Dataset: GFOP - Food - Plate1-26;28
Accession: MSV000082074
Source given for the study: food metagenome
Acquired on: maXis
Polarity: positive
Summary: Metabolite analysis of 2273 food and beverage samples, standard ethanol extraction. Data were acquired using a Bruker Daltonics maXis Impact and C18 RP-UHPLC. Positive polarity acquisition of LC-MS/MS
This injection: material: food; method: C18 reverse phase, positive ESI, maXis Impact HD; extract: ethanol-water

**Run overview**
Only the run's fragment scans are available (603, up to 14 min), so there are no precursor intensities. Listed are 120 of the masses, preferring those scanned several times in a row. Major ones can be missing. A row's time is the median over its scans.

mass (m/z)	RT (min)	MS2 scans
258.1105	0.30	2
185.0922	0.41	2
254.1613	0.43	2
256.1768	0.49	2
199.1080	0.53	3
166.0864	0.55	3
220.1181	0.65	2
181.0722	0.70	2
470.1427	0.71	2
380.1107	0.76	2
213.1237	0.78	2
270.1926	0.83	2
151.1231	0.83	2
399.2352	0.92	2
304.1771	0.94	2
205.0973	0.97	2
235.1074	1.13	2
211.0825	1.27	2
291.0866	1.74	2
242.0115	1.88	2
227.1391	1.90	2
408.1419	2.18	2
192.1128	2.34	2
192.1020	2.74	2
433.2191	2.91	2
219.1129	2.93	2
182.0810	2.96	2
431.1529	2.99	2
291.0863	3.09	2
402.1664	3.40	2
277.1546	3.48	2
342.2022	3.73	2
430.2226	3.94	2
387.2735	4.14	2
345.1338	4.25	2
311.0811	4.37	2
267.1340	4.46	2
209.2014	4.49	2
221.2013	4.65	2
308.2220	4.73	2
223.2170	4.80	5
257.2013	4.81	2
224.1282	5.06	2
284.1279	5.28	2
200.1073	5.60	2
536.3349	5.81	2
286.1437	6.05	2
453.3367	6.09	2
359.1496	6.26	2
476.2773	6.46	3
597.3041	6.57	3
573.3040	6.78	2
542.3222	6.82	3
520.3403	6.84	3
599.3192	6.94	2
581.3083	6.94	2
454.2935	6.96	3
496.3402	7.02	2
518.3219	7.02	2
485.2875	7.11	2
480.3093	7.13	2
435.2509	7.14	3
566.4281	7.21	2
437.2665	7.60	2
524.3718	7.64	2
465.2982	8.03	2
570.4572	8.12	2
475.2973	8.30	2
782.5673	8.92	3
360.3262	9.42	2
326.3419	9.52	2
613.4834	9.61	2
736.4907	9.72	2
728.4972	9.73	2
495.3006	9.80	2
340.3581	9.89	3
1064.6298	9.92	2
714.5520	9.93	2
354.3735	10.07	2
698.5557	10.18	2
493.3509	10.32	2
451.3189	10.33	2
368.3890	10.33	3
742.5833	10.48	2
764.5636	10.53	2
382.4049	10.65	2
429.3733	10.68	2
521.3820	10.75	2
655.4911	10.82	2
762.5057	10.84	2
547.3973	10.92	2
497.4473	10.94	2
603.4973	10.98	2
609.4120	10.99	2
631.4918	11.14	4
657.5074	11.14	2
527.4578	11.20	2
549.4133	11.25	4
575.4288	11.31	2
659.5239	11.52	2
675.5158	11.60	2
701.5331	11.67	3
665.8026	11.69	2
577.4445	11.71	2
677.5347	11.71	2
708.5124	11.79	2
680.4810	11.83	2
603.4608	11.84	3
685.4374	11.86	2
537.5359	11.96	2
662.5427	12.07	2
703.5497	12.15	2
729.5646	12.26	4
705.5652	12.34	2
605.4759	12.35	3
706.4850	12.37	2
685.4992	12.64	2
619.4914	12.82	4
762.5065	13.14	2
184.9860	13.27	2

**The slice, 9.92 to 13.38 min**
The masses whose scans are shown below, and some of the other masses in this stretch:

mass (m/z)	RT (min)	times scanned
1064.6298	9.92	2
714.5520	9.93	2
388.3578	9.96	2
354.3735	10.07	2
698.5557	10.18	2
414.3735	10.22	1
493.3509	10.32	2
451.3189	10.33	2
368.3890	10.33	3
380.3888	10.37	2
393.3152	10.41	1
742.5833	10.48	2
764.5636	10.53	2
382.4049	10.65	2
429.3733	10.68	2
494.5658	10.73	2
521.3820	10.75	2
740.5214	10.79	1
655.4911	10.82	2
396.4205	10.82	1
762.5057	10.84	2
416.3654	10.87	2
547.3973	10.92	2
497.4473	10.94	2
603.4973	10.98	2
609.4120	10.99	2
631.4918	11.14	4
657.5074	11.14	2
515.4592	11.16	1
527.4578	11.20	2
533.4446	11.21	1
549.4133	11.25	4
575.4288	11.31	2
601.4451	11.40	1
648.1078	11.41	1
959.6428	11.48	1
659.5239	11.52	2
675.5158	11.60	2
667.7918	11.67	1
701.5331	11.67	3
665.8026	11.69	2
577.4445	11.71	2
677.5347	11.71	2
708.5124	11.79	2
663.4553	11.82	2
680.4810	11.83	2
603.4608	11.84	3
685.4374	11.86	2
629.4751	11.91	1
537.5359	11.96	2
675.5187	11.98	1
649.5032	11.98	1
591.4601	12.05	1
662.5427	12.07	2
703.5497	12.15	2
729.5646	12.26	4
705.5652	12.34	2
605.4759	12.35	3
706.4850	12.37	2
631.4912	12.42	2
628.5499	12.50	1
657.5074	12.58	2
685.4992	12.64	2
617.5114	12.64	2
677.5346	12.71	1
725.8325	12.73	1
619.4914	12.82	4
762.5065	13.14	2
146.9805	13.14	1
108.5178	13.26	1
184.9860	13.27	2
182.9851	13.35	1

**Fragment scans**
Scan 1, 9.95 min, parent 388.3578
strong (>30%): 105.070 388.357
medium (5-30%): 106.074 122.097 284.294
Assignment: Level 2: C26H45NO | [M+H]+ | C(CCCC)CCCCCCCCCCCCC(=O)NCCc1ccccc1 Branching and double-bond position are not determined by this spectrum.
Annotated peaks: m/z 105.070 C8H9+; m/z 122.097 C8H12N+; m/z 284.294 C18H38NO+; m/z 388.357 precursor

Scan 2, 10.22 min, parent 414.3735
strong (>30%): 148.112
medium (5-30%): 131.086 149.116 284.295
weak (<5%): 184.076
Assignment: The ion is C28H48NO+.
Annotated peaks: m/z 131.086 C10H11+; m/z 148.112 C10H14N+; m/z 284.295 C18H38NO+

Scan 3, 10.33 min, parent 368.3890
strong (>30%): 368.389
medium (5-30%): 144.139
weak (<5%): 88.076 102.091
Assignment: The ion is C24H50NO+.
Ranked candidates: 0.06 cethexonium, CCCCCCCCCCCCCCCC[N+](C)(C)C1CCCCC1O as [M]+; 0.05 N-hexadecyloctanamide, CCCCCCCCCCCCCCCCNC(=O)CCCCCCC as [M+H]+; 0.89 none of these
Annotated peaks: m/z 88.076 C4H10NO+; m/z 102.091 C5H12NO+; m/z 144.139 C8H18NO+; m/z 368.389 precursor

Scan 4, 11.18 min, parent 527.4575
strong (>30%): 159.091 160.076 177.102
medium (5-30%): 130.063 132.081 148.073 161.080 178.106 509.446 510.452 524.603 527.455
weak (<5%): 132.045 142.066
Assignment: Likely N-lignoceroyl-5-hydroxytryptamide, CCCCCCCCCCCCCCCCCCCCCCCC(=O)NCCc1c[nH]c2ccc(O)cc12 or a close isomer (C34H58N2O2, [M+H]+). Likely class: Indoles and derivatives.
Annotated peaks: m/z 132.045 C8H6NO+; m/z 132.081 C9H10N+; m/z 159.091 C10H11N2+; m/z 160.076 C10H10NO+; m/z 177.102 C10H13N2O+; m/z 509.446 C34H57N2O+ (H2O lost); m/z 527.455 precursor

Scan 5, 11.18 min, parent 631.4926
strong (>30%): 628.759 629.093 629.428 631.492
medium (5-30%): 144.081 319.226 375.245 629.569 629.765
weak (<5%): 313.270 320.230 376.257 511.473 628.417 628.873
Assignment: Tentative composition C37H68NaO6+. Some main peaks are unassigned, so the spectrum may be mixed.

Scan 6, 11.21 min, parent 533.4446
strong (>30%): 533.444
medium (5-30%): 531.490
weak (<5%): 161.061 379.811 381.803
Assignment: The ion is C34H58N2NaO+. This ion alone may not settle the call.

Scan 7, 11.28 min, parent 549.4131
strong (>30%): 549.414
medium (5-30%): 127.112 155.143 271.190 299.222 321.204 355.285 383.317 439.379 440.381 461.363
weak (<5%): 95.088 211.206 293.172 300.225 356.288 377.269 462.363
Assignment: Tentative composition C31H58NaO6+.
Annotated peaks: m/z 127.112 C8H15O+; m/z 155.143 C10H19O+; m/z 211.206 C14H27O+; m/z 271.190 C15H27O4+; m/z 293.172 C15H26NaO4+; m/z 299.222 C17H31O4+; m/z 321.204 C17H30NaO4+; m/z 355.285 C21H39O4+; m/z 383.317 C23H43O4+; m/z 439.379 C27H51O4+; m/z 549.414 precursor

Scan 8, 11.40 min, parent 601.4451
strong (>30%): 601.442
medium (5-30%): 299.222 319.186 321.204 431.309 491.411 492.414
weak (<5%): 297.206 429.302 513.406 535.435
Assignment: Tentative composition C35H62NaO6+.
Annotated peaks: m/z 297.206 C17H29O4+; m/z 299.222 C17H31O4+; m/z 321.204 C17H30NaO4+; m/z 491.411 C31H55O4+; m/z 601.442 precursor

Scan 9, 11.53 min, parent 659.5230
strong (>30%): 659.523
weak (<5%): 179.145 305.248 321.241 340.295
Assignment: Tentative composition C39H72NaO6+. This scan alone may not settle the call.

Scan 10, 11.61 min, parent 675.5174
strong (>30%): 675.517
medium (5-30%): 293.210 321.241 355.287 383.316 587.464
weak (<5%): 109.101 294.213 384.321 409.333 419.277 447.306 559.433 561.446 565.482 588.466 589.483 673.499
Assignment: Tentative composition C39H72NaO7+.
Annotated peaks: m/z 109.101 C8H13+; m/z 293.210 C16H30NaO3+; m/z 321.241 C18H34NaO3+; m/z 383.316 C23H43O4+; m/z 409.333 C25H45O4+; m/z 419.277 C23H40NaO5+; m/z 559.433 C33H60NaO5+; m/z 587.464 C35H64NaO5+ (C4H8O2 lost); m/z 675.517 precursor

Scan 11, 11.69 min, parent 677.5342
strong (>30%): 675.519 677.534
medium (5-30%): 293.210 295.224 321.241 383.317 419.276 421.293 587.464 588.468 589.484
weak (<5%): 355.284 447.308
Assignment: Tentative composition C39H74NaO7+.

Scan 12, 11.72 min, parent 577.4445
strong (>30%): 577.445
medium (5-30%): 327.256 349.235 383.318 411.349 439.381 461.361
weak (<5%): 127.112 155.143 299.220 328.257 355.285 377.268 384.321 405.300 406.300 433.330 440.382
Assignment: The ion is C33H62NaO6+. Likely class: Glycerolipids.
Annotated peaks: m/z 127.112 C8H15O+; m/z 155.143 C10H19O+; m/z 299.220 C15H32NaO4+; m/z 349.235 C19H34NaO4+; m/z 355.285 C21H39O4+; m/z 377.268 C21H38NaO4+; m/z 405.300 C23H42NaO4+; m/z 411.349 C25H47O4+; m/z 433.330 C25H46NaO4+; m/z 461.361 C27H50NaO4+; m/z 577.445 precursor

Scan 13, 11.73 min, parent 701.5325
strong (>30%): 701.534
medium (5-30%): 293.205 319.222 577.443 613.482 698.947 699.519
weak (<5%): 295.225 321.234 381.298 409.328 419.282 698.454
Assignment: Tentative composition C41H74NaO7+. This scan alone may not settle the call.

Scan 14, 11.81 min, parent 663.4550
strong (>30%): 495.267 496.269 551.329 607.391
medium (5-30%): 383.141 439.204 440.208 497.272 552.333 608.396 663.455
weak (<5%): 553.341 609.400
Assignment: Tris(2,4-di-tert-butylphenyl)phosphate, C42H63O4P, [M+H]+, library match (level 2). SMILES O(c1ccc(C(C)(C)C)cc1C(C)(C)C)P(=O)(Oc1ccc(C(C)(C)C)cc1C(C)(C)C)Oc1ccc(C(C)(C)C)cc1C(C)(C)C Isomers are not excluded. Compound class: Organic acids and derivatives / Organic phosphoric acids and derivatives.
Annotated peaks: m/z 383.141 C22H24O4P+; m/z 439.204 C26H32O4P+; m/z 495.267 C30H40O4P+; m/z 551.329 C34H48O4P+; m/z 607.391 C38H56O4P+ (C4H8 lost); m/z 663.455 precursor

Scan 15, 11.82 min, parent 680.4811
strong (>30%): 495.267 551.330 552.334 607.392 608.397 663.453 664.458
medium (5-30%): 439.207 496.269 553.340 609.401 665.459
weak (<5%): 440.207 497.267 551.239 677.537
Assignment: Appears at about the same time as scan 14, and the two masses fit one molecule, C42H63O4P, as [M+H]+ there and [M+NH4]+ here. Likely Tris(2,4-di-tert-butylphenyl)phosphate, CC(C)(C)c1ccc(OP(=O)(Oc2ccc(C(C)(C)C)cc2C(C)(C)C)Oc2ccc(C(C)(C)C)cc2C(C)(C)C)c(C(C)(C)C)c1 (C42H63O4P, [M+NH4]+). Likely class: Organic phosphoric acids and derivatives.
Ranked candidates for C42H63O4P [M+NH4]+: 0.80 Tris(2,4-di-tert-butylphenyl)phosphate, CC(C)(C)c1ccc(OP(=O)(Oc2ccc(C(C)(C)C)cc2C(C)(C)C)Oc2ccc(C(C)(C)C)cc2C(C)(C)C)c(C(C)(C)C)c1; 0.20 none of these
Annotated peaks: m/z 495.267 C30H40O4P+; m/z 551.330 C34H48O4P+; m/z 607.392 C38H56O4P+ (C4H11N lost); m/z 663.453 C42H64O4P+ (NH3 lost)

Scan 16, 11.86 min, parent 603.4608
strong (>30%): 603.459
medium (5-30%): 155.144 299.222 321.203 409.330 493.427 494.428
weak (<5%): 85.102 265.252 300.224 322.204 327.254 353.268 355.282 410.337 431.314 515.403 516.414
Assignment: Tentative composition C35H64NaO6+.
Annotated peaks: m/z 85.102 C6H13+; m/z 155.144 C10H19O+; m/z 265.252 C18H33O+; m/z 299.222 C17H31O4+; m/z 321.203 C17H30NaO4+; m/z 327.254 C19H35O4+; m/z 355.282 C19H40NaO4+; m/z 431.314 C25H44NaO4+; m/z 493.427 C31H57O4+; m/z 603.459 precursor

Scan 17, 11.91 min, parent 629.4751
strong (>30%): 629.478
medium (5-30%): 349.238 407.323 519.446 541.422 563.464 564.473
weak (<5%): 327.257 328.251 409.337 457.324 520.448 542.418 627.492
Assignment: The ion is C37H66NaO6+. This scan alone may not settle the call.

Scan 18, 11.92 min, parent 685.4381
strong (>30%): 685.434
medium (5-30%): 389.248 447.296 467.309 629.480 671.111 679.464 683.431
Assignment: Comes out with scan 14, and together they fit one molecule, C42H63O4P, as [M+H]+ there and [M+Na]+ here. The ion is then C42H63NaO4P+.

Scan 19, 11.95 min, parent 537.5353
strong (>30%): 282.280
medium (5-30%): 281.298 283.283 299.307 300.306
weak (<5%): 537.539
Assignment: [M+H]+ of C34H68N2O2; a weak lead is N-[2-(hexadecanoylamino)ethyl]hexadecanamide, CCCCCCCCCCCCCCCC(=O)NCCNC(=O)CCCCCCCCCCCCCCC or something close to it. Likely class: Fatty Acyls. This scan alone may not settle the call.
Annotated peaks: m/z 282.280 C18H36NO+; m/z 299.307 C18H39N2O+; m/z 537.539 precursor

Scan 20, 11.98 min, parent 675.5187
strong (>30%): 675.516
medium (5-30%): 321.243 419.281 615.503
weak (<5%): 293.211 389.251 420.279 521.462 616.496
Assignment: Tentative composition C39H72NaO7+. This scan alone may not settle the call.

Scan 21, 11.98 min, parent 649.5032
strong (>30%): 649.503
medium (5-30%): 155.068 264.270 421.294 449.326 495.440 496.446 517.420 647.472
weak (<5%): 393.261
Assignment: Tentative composition C37H70NaO7+.
Annotated peaks: m/z 155.068 C6H12NaO3+; m/z 393.261 C21H38NaO5+; m/z 421.294 C23H42NaO5+; m/z 449.326 C25H46NaO5+; m/z 649.503 precursor

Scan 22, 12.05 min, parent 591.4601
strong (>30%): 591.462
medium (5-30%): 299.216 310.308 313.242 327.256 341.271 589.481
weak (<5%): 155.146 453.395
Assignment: Tentative composition C34H64NaO6+.

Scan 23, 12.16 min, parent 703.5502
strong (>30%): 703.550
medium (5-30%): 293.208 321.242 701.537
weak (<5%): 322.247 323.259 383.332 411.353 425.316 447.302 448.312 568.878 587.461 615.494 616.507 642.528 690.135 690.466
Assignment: Tentative composition C41H76NaO7+.

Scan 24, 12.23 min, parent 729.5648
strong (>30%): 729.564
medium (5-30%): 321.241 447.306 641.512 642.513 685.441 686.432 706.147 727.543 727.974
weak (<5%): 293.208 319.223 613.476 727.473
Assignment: Tentative composition C43H78NaO7+. This scan alone may not settle the call.

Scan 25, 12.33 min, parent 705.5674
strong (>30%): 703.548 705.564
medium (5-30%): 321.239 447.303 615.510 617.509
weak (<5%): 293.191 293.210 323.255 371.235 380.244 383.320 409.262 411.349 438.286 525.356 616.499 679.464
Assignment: Tentative composition C41H78NaO7+. This scan alone may not settle the call.

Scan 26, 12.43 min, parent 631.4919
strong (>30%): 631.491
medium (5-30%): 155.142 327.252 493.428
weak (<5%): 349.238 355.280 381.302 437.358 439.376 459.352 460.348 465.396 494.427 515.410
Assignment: Tentative composition C37H68NaO6+.
Annotated peaks: m/z 349.238 C21H33O4+; m/z 381.302 C23H41O4+; m/z 439.376 C25H52NaO4+; m/z 465.396 C29H53O4+; m/z 493.428 C31H57O4+; m/z 631.491 precursor

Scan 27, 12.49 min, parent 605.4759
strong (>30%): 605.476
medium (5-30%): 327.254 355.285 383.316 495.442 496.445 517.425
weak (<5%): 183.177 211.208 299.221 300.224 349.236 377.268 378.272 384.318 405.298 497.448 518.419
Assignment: Tentative composition C35H66NaO6+.
Annotated peaks: m/z 299.221 C15H32NaO4+; m/z 327.254 C19H35O4+; m/z 349.236 C19H34NaO4+; m/z 355.285 C21H39O4+; m/z 377.268 C21H38NaO4+; m/z 383.316 C23H43O4+; m/z 405.298 C23H42NaO4+; m/z 495.442 C31H59O4+; m/z 605.476 precursor

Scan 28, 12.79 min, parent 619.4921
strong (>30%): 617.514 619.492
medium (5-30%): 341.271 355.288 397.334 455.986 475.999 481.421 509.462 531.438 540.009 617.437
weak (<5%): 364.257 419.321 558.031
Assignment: The ion is C36H68NaO6+. This scan alone may not settle the call.

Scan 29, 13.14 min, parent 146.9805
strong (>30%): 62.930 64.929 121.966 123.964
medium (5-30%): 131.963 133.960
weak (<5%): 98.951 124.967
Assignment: Likely inorganic or metal-containing ion.

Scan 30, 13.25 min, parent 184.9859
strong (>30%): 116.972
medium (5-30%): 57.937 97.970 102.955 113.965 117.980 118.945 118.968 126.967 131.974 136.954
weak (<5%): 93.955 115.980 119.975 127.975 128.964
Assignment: Likely inorganic or metal-containing ion.

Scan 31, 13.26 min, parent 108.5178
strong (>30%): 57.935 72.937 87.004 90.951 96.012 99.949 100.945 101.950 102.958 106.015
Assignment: Likely inorganic or metal-containing ion. This scan alone may not settle the call.

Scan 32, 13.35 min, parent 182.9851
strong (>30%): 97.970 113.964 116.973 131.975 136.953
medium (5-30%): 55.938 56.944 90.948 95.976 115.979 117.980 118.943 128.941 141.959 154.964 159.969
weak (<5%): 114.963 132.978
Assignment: Likely inorganic or metal-containing ion.

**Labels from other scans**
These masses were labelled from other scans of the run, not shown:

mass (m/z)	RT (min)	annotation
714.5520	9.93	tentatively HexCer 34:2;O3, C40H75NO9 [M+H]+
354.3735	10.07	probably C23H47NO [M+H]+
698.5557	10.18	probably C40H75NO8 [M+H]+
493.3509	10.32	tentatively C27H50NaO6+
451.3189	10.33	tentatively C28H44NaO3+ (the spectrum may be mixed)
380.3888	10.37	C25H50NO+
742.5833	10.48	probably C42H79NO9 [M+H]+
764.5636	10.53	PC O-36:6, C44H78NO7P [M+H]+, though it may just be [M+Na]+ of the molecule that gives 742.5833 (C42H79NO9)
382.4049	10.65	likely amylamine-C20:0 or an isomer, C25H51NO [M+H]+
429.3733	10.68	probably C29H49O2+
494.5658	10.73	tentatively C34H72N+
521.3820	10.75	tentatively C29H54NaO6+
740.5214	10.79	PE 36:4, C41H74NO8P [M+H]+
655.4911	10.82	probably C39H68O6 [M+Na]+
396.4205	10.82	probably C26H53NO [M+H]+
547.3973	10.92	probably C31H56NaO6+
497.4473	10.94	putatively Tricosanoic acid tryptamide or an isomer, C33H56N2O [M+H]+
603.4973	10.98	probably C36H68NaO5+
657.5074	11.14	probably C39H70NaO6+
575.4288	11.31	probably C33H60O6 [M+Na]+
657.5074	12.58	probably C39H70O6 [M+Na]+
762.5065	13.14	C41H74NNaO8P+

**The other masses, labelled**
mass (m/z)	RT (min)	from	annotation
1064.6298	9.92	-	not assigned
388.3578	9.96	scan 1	putatively CCCCCCCCCCCCCCCCCC(=O)NCCc1ccccc1 or an isomer, C26H45NO [M+H]+
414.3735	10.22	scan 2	C28H48NO+
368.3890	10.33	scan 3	C24H50NO+
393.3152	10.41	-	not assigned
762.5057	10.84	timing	probably [M+Na]+ of the molecule that gives 740.5214 (PE 36:4)
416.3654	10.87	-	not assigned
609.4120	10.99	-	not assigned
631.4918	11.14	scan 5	tentatively C37H68NaO6+ (the spectrum may be mixed)
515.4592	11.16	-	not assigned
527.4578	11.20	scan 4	likely N-lignoceroyl-5-hydroxytryptamide or an isomer, C34H58N2O2 [M+H]+
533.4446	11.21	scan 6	probably C34H58N2NaO+
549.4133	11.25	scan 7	tentatively C31H58NaO6+
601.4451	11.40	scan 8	tentatively C35H62NaO6+
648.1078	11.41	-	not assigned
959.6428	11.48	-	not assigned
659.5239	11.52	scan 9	tentatively C39H72NaO6+
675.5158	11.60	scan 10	tentatively C39H72NaO7+
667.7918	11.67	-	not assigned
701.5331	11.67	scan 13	tentatively C41H74NaO7+
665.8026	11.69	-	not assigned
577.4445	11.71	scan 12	C33H62NaO6+
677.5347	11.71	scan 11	tentatively C39H74NaO7+
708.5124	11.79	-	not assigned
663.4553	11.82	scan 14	putatively Tris(2,4-di-tert-butylphenyl)phosphate, C42H63O4P [M+H]+, usually a lab contaminant
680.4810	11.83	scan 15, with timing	probably [M+NH4]+ of the molecule that gives 663.4553 (putatively Tris(2,4-di-tert-butylphenyl)phosphate), usually a lab contaminant
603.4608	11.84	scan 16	tentatively C35H64NaO6+
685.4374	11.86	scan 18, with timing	probably [M+Na]+ of the molecule that gives 663.4553 (putatively Tris(2,4-di-tert-butylphenyl)phosphate), usually a lab contaminant
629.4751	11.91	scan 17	probably C37H66NaO6+
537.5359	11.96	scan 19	tentatively N-[2-(hexadecanoylamino)ethyl]hexadecanamide or an isomer, C34H68N2O2 [M+H]+, usually a lab contaminant
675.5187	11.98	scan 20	tentatively C39H72NaO7+
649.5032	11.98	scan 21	tentatively C37H70NaO7+
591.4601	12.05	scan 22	tentatively C34H64NaO6+
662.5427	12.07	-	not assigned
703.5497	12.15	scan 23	tentatively C41H76NaO7+
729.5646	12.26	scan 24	tentatively C43H78NaO7+
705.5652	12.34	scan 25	tentatively C41H78NaO7+
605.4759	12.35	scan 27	tentatively C35H66NaO6+
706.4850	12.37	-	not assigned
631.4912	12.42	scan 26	tentatively C37H68NaO6+
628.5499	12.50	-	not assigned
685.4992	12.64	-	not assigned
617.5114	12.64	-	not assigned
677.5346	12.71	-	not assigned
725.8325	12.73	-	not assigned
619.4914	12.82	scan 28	probably C36H68NaO6+
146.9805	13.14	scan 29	probably an inorganic or metal-containing ion
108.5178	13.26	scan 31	probably an inorganic or metal-containing ion
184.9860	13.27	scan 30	probably an inorganic or metal-containing ion
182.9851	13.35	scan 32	probably an inorganic or metal-containing ion

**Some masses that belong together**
- At 10.79 min, 2 masses probably come from one molecule, PE 36:4 (C41H74NO8P): 740.5214 [M+H]+ and 762.5057 [M+Na]+.
- At 11.82 min, 3 masses probably come from one molecule, putatively Tris(2,4-di-tert-butylphenyl)phosphate (C42H63O4P), usually a lab contaminant: 663.4553 [M+H]+, 685.4374 [M+Na]+ and 680.4810 [M+NH4]+.